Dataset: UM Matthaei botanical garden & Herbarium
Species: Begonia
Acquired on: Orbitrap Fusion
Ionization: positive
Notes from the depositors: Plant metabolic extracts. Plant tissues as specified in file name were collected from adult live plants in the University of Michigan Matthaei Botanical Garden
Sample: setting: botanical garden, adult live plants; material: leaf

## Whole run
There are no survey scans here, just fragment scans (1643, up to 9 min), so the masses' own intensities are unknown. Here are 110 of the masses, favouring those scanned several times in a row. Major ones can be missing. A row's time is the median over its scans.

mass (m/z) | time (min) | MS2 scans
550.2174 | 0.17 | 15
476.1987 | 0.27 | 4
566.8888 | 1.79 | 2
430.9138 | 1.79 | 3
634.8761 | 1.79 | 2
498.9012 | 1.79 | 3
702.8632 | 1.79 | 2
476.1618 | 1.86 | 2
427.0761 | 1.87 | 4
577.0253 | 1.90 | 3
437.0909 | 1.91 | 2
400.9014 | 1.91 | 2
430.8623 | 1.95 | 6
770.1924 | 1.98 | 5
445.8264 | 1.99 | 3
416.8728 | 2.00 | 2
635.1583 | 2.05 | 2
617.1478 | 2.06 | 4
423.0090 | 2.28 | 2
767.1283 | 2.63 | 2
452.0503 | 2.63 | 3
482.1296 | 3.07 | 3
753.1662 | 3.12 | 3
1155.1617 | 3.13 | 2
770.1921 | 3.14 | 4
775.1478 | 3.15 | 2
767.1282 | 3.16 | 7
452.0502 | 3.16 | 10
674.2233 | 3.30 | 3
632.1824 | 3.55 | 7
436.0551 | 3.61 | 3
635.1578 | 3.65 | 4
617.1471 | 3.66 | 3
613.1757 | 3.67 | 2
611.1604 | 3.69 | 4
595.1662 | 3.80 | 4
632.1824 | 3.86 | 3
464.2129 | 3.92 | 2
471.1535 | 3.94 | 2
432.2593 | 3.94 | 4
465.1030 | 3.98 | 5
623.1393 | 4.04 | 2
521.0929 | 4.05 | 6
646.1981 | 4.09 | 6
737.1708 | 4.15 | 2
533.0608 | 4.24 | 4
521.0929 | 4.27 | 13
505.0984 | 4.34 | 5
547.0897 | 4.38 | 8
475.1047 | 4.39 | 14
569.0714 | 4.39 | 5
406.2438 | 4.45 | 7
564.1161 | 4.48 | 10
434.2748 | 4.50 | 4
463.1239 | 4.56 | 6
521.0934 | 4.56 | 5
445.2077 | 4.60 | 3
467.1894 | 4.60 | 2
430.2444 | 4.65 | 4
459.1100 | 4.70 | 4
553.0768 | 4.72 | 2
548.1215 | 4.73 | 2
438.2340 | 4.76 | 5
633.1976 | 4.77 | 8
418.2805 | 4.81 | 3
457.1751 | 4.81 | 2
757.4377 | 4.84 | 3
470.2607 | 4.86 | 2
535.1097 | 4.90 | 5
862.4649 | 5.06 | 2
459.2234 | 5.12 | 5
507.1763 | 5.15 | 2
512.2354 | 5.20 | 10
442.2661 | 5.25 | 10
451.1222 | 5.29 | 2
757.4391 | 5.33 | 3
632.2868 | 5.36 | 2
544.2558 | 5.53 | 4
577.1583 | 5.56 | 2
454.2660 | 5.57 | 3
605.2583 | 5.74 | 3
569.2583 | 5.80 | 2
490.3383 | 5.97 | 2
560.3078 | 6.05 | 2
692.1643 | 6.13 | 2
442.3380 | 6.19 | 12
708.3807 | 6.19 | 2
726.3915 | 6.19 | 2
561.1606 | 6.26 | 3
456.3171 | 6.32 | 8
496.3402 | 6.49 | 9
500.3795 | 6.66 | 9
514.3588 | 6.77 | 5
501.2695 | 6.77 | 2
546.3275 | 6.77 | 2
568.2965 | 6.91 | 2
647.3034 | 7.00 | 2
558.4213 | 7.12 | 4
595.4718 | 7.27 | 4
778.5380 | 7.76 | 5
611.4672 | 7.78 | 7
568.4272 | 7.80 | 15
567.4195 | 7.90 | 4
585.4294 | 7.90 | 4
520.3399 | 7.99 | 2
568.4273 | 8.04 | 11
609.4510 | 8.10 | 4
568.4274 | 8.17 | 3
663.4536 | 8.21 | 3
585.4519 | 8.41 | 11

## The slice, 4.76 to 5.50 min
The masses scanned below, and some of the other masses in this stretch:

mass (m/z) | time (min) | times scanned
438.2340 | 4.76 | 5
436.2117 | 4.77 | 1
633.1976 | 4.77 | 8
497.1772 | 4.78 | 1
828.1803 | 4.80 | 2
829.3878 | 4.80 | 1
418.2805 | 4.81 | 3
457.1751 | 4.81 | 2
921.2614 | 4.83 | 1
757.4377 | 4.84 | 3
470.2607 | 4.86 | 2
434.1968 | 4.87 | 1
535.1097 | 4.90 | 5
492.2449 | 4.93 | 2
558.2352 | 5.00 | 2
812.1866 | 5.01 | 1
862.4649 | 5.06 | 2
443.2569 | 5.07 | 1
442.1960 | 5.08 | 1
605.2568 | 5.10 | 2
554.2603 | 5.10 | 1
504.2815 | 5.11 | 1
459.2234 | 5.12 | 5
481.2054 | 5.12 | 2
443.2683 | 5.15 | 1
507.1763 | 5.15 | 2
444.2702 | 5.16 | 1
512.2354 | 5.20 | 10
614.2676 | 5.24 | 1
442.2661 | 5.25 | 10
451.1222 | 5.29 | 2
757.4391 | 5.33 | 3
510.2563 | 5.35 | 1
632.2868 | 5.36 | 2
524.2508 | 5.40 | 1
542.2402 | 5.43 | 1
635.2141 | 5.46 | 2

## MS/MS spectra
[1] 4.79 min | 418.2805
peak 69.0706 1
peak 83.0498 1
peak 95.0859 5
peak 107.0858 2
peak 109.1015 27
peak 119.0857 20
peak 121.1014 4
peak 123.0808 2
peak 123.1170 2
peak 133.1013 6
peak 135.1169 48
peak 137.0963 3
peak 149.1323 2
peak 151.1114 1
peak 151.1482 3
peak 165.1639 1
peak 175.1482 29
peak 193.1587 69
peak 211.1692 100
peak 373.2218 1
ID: Likely formula C21H36O7 ([M+NH4]+, ion C21H40NO7+).

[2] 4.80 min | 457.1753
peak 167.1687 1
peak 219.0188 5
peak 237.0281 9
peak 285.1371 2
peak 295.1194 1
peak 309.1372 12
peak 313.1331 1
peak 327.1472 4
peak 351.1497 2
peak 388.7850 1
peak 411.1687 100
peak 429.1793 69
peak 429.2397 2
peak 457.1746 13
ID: Precursor loses CO to 429.1793, CH2O2 to 411.1687. Candidate ion formulas, none certain: C19H29N4O7S+ 0.31. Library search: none.

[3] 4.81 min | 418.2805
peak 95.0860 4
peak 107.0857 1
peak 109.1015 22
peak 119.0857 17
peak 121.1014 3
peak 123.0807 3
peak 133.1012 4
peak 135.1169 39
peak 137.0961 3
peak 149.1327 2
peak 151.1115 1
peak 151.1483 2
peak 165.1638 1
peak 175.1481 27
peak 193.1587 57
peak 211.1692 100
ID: Composition C21H40NO7+; not identified further.

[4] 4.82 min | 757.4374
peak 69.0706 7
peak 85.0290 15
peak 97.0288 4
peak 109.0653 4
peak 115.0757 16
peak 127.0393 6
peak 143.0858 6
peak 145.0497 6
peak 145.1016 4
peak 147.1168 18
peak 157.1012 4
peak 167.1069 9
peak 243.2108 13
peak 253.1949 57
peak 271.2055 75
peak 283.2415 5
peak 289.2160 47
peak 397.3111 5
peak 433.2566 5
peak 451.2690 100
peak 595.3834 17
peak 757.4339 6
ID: Likely formula C39H64O14 ([M+H]+, ion C39H65O14+).

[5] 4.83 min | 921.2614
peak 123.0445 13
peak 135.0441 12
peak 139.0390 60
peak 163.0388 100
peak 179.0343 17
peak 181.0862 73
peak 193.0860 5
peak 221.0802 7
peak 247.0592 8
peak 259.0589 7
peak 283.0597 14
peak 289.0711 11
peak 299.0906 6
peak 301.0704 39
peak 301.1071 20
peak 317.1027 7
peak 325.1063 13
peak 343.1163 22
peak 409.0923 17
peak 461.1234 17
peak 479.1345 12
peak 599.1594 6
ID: Ion formula probably C42H49O23+. Another ion of the same compound would help confirm this.

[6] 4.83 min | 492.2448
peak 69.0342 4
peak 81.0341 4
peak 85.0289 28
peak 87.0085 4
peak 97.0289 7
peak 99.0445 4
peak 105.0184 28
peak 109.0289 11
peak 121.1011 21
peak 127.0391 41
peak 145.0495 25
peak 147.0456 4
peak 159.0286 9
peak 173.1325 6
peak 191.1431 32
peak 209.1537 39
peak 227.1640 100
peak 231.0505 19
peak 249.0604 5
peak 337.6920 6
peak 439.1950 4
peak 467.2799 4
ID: Likely formula C22H34O11 ([M+NH4]+, ion C22H38NO11+).

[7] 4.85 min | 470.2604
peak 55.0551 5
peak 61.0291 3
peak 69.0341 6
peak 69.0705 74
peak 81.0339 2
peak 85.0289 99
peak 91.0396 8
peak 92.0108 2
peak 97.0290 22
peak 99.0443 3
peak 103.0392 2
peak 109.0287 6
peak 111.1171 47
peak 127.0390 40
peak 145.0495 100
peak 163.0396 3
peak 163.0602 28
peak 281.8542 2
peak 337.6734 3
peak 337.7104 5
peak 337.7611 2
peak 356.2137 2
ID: Likely formula C20H36O11 ([M+NH4]+, ion C20H40NO11+). Likely class: Fatty Acyls.

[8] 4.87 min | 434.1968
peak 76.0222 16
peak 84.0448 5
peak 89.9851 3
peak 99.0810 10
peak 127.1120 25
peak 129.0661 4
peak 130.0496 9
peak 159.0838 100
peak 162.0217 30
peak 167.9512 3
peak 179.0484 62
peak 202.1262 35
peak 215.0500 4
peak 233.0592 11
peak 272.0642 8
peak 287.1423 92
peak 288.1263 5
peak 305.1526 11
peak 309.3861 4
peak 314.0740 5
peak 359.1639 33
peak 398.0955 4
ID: Fragment formulas: 287.1423 C13H23N2O3S+, 202.1262 C10H20NOS+, 159.0838 C8H15OS+. Likely formula C18H31N3O7S ([M+H]+, ion C18H32N3O7S+). Likely class: Carboxylic acids and derivatives.
Possible structures for C18H31N3O7S [M+H]+ (probability):
- 21% CCCCCC(=O)CCSCC(NC(=O)CCC(N)C(=O)O)C(=O)NCC(=O)O (in silico)
- 79% not listed

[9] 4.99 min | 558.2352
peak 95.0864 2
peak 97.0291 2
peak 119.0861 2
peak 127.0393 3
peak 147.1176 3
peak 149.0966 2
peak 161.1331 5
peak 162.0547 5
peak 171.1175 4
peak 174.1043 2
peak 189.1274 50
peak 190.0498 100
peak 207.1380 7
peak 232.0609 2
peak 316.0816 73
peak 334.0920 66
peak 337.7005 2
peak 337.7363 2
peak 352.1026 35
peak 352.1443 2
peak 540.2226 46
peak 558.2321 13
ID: Candidate ion formulas, none certain: C29H36NO10+ 0.66; C24H41NNaO10S+ 0.29. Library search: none.

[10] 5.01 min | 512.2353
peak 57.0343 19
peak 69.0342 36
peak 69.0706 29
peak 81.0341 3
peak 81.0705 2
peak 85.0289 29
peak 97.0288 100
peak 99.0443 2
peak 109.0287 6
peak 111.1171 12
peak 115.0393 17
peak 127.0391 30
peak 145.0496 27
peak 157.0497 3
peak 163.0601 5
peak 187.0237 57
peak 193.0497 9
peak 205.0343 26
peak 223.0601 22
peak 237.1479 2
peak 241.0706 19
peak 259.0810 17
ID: Peaks explained: 187.0237 C7H7O6+, 127.0391 C6H7O3+, 97.0288 C5H5O2+, 69.0342 C4H5O+. Likely formula C21H34O13 ([M+NH4]+, ion C21H38NO13+). Likely class: Fatty Acyls.

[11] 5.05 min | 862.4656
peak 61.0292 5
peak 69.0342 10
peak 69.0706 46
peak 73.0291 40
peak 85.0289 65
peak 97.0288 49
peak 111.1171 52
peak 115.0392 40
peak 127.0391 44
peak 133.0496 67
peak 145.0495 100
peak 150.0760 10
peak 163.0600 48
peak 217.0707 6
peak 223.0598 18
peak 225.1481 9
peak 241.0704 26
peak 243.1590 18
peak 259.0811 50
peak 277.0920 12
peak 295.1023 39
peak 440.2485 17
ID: Assigned ions: 145.0495 C6H9O4+, 133.0496 C5H9O4+, 111.1171 C8H15+, 85.0289 C4H5O2+. Ion formula probably C38H72NO20+.

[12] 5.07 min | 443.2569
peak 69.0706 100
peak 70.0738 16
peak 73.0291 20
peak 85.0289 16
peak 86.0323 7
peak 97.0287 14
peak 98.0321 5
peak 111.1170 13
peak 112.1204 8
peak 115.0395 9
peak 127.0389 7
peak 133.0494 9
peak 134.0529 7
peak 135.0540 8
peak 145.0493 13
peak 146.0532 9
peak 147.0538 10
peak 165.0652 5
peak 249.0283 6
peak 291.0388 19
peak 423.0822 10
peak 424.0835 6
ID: Small ions: 111.1170 C8H15+, 97.0287 C5H5O2+, 85.0289 C4H5O2+, 73.0291 C3H5O2+, 69.0706 C5H9+. No confident formula. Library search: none.

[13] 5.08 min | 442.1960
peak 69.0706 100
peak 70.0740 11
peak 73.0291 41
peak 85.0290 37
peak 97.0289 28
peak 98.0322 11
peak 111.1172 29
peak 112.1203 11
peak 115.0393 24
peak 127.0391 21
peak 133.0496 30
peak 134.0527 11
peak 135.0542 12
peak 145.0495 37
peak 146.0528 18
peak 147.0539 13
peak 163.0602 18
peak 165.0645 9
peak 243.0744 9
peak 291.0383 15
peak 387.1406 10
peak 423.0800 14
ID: Small ions: 111.1172 C8H15+, 97.0289 C5H5O2+, 85.0290 C4H5O2+, 73.0291 C3H5O2+, 69.0706 C5H9+. No confident formula. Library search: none.

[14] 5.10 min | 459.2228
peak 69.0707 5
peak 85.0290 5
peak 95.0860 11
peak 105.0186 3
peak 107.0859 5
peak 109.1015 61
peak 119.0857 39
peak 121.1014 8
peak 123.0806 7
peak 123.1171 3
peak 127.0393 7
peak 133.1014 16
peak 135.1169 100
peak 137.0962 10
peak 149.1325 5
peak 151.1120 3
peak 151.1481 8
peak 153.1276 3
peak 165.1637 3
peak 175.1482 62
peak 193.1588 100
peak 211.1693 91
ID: Precursor loses C12H20O10 to 135.1169. Tentatively CC1=CC(=O)CC(C)(C)C1CCC(C)OC1OC(COC(=O)CC(=O)O)C(O)C(O)C1O or a related isomer (C22H34O10, [M+H]+). Likely class: Fatty Acyls.

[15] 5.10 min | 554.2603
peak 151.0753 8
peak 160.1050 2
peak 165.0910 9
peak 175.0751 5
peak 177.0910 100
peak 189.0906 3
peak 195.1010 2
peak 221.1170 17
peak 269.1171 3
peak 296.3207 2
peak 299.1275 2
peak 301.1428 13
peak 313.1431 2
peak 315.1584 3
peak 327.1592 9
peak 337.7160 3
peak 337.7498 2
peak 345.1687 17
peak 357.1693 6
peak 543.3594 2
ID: Tentatively COc1ccc(C2Oc3c(OC)cc(CCCO)cc3C2COC2OC(CO)C(O)C(O)C2O)cc1OC or a related isomer (C27H36O11, [M+NH4]+).

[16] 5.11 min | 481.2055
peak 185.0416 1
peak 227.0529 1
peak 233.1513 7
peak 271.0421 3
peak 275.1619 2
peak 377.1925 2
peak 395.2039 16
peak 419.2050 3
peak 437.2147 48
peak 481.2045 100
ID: Appears at about the same time as scan 14, and the two masses fit one molecule, C22H34O10, as [M+H]+ there and [M+Na]+ here. The ion is then C22H34NaO10+.
Possible structures for C22H34O10 [M+Na]+ (probability):
- 35% CC1=CC(=O)CC(C)(C)C1CCC(C)OC1OC(COC(=O)CC(=O)O)C(O)C(O)C1O
- 65% not listed

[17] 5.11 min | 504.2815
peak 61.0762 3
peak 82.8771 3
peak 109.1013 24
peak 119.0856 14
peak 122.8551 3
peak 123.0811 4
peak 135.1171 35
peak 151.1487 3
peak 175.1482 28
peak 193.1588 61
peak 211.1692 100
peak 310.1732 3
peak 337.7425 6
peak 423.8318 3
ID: Likely formula C24H38O10 ([M+NH4]+, ion C24H42NO10+). Likely class: Fatty Acyls.

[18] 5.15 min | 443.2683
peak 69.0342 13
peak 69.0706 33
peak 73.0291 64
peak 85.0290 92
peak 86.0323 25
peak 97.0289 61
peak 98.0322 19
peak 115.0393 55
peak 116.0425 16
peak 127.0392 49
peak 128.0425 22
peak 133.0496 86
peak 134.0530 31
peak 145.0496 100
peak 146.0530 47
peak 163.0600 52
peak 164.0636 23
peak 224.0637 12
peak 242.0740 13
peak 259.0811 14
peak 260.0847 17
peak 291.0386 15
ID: Likely CCCCCCCCOC1OC(COC2OCC(O)C(O)C2O)C(O)C(O)C1O or a close isomer (C19H36O10, [M+NH4]+). Likely class: Fatty Acyls. The selected precursor is its M+1 isotope peak.

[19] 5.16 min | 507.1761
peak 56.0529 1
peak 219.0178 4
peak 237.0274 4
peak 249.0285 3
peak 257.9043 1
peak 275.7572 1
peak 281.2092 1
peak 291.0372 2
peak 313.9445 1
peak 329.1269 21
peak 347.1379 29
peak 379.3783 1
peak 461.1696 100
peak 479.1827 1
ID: Precursor loses CH2O2 to 461.1696. Ion formula probably C27H27N2O8+. Another ion of the same compound would help confirm this.

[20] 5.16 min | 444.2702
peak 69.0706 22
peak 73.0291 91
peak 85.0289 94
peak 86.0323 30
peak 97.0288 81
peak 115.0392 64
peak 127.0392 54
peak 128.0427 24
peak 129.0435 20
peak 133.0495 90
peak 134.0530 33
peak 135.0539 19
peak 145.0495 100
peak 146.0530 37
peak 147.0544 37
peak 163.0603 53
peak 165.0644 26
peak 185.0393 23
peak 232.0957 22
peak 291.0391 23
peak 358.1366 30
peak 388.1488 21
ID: Composition C21H38N3O7+; not identified further. A better scan would help confirm this.

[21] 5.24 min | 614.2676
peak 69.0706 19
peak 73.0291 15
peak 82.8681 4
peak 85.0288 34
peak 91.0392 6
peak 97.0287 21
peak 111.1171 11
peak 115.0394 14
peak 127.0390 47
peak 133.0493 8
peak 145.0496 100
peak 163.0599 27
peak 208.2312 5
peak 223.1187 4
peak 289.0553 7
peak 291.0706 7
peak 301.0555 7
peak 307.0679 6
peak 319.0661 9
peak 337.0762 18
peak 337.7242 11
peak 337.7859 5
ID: Small ions: 127.0390 C6H7O3+, 97.0287 C5H5O2+, 85.0288 C4H5O2+, 73.0291 C3H5O2+, 69.0706 C5H9+. No confident formula. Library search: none.

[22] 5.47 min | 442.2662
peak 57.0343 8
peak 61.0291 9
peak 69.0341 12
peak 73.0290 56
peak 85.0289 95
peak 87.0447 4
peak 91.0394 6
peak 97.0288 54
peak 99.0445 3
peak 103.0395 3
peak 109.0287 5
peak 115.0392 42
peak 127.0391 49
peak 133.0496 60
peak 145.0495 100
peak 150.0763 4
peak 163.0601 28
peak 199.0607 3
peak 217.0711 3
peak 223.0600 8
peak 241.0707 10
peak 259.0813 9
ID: Peaks explained: 145.0495 C6H9O4+, 133.0496 C5H9O4+, 85.0289 C4H5O2+. Putatively 2-octoxy-6-[[(2S,3R,4S,5R)-3,4,5-trihydroxyoxan-2-yl]oxymethyl]oxane-3,4,5-triol (C19H36O10, [M+NH4]+): CCCCCCCCOC1OC(COC2OCC(O)C(O)C2O)C(O)C(O)C1O Isomers are not excluded.

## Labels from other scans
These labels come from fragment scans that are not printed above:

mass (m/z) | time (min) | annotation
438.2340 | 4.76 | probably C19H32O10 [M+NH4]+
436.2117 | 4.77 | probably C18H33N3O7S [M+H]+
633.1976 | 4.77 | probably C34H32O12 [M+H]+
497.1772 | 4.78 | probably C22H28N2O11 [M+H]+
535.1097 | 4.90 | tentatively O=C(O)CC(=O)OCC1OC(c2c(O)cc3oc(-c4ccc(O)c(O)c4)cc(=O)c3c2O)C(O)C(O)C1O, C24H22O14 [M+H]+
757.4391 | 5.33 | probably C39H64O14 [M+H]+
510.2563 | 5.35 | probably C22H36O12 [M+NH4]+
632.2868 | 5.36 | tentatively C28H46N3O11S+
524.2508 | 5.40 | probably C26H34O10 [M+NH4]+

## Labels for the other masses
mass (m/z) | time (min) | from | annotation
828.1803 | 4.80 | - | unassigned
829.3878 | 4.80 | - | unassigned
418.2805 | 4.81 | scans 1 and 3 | probably C21H36O7 [M+NH4]+
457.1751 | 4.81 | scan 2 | unassigned
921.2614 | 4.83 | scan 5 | tentatively C42H49O23+
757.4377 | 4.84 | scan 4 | probably C39H64O14 [M+H]+
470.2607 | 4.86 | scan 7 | probably C20H36O11 [M+NH4]+
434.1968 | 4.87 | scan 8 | probably C18H31N3O7S [M+H]+
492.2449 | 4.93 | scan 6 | probably C22H34O11 [M+NH4]+
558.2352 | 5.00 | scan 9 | unassigned
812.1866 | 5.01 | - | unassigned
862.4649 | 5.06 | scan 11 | tentatively C38H72NO20+
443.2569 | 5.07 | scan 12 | unassigned
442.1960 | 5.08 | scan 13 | unassigned
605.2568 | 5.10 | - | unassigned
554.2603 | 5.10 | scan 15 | tentatively COc1ccc(C2Oc3c(OC)cc(CCCO)cc3C2COC2OC(CO)C(O)C(O)C2O)cc1OC or an isomer, C27H36O11 [M+NH4]+
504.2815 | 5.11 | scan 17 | probably C24H38O10 [M+NH4]+
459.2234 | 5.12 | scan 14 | tentatively CC1=CC(=O)CC(C)(C)C1CCC(C)OC1OC(COC(=O)CC(=O)O)C(O)C(O)C1O or an isomer, C22H34O10 [M+H]+
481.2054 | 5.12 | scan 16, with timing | probably [M+Na]+ of the molecule that gives 459.2234 (C22H34O10)
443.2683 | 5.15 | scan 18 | perhaps an isotope peak of C19H40NO10+
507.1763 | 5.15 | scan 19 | tentatively C27H27N2O8+
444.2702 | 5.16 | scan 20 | probably C21H38N3O7+
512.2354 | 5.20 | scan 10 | probably C21H34O13 [M+NH4]+
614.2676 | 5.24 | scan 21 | unassigned
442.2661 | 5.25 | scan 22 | putatively 2-octoxy-6-[[(2S,3R,4S,5R)-3,4,5-trihydroxyoxan-2-yl]oxymethyl]oxane-3,4,5-triol or an isomer, C19H36O10 [M+NH4]+
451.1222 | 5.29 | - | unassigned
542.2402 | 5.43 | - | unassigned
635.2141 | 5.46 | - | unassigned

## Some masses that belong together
- At 5.12 min, 2 masses probably come from one molecule, tentatively CC1=CC(=O)CC(C)(C)C1CCC(C)OC1OC(COC(=O)CC(=O)O)C(O)C(O)C1O or an isomer (C22H34O10): 459.2234 [M+H]+ and 481.2054 [M+Na]+.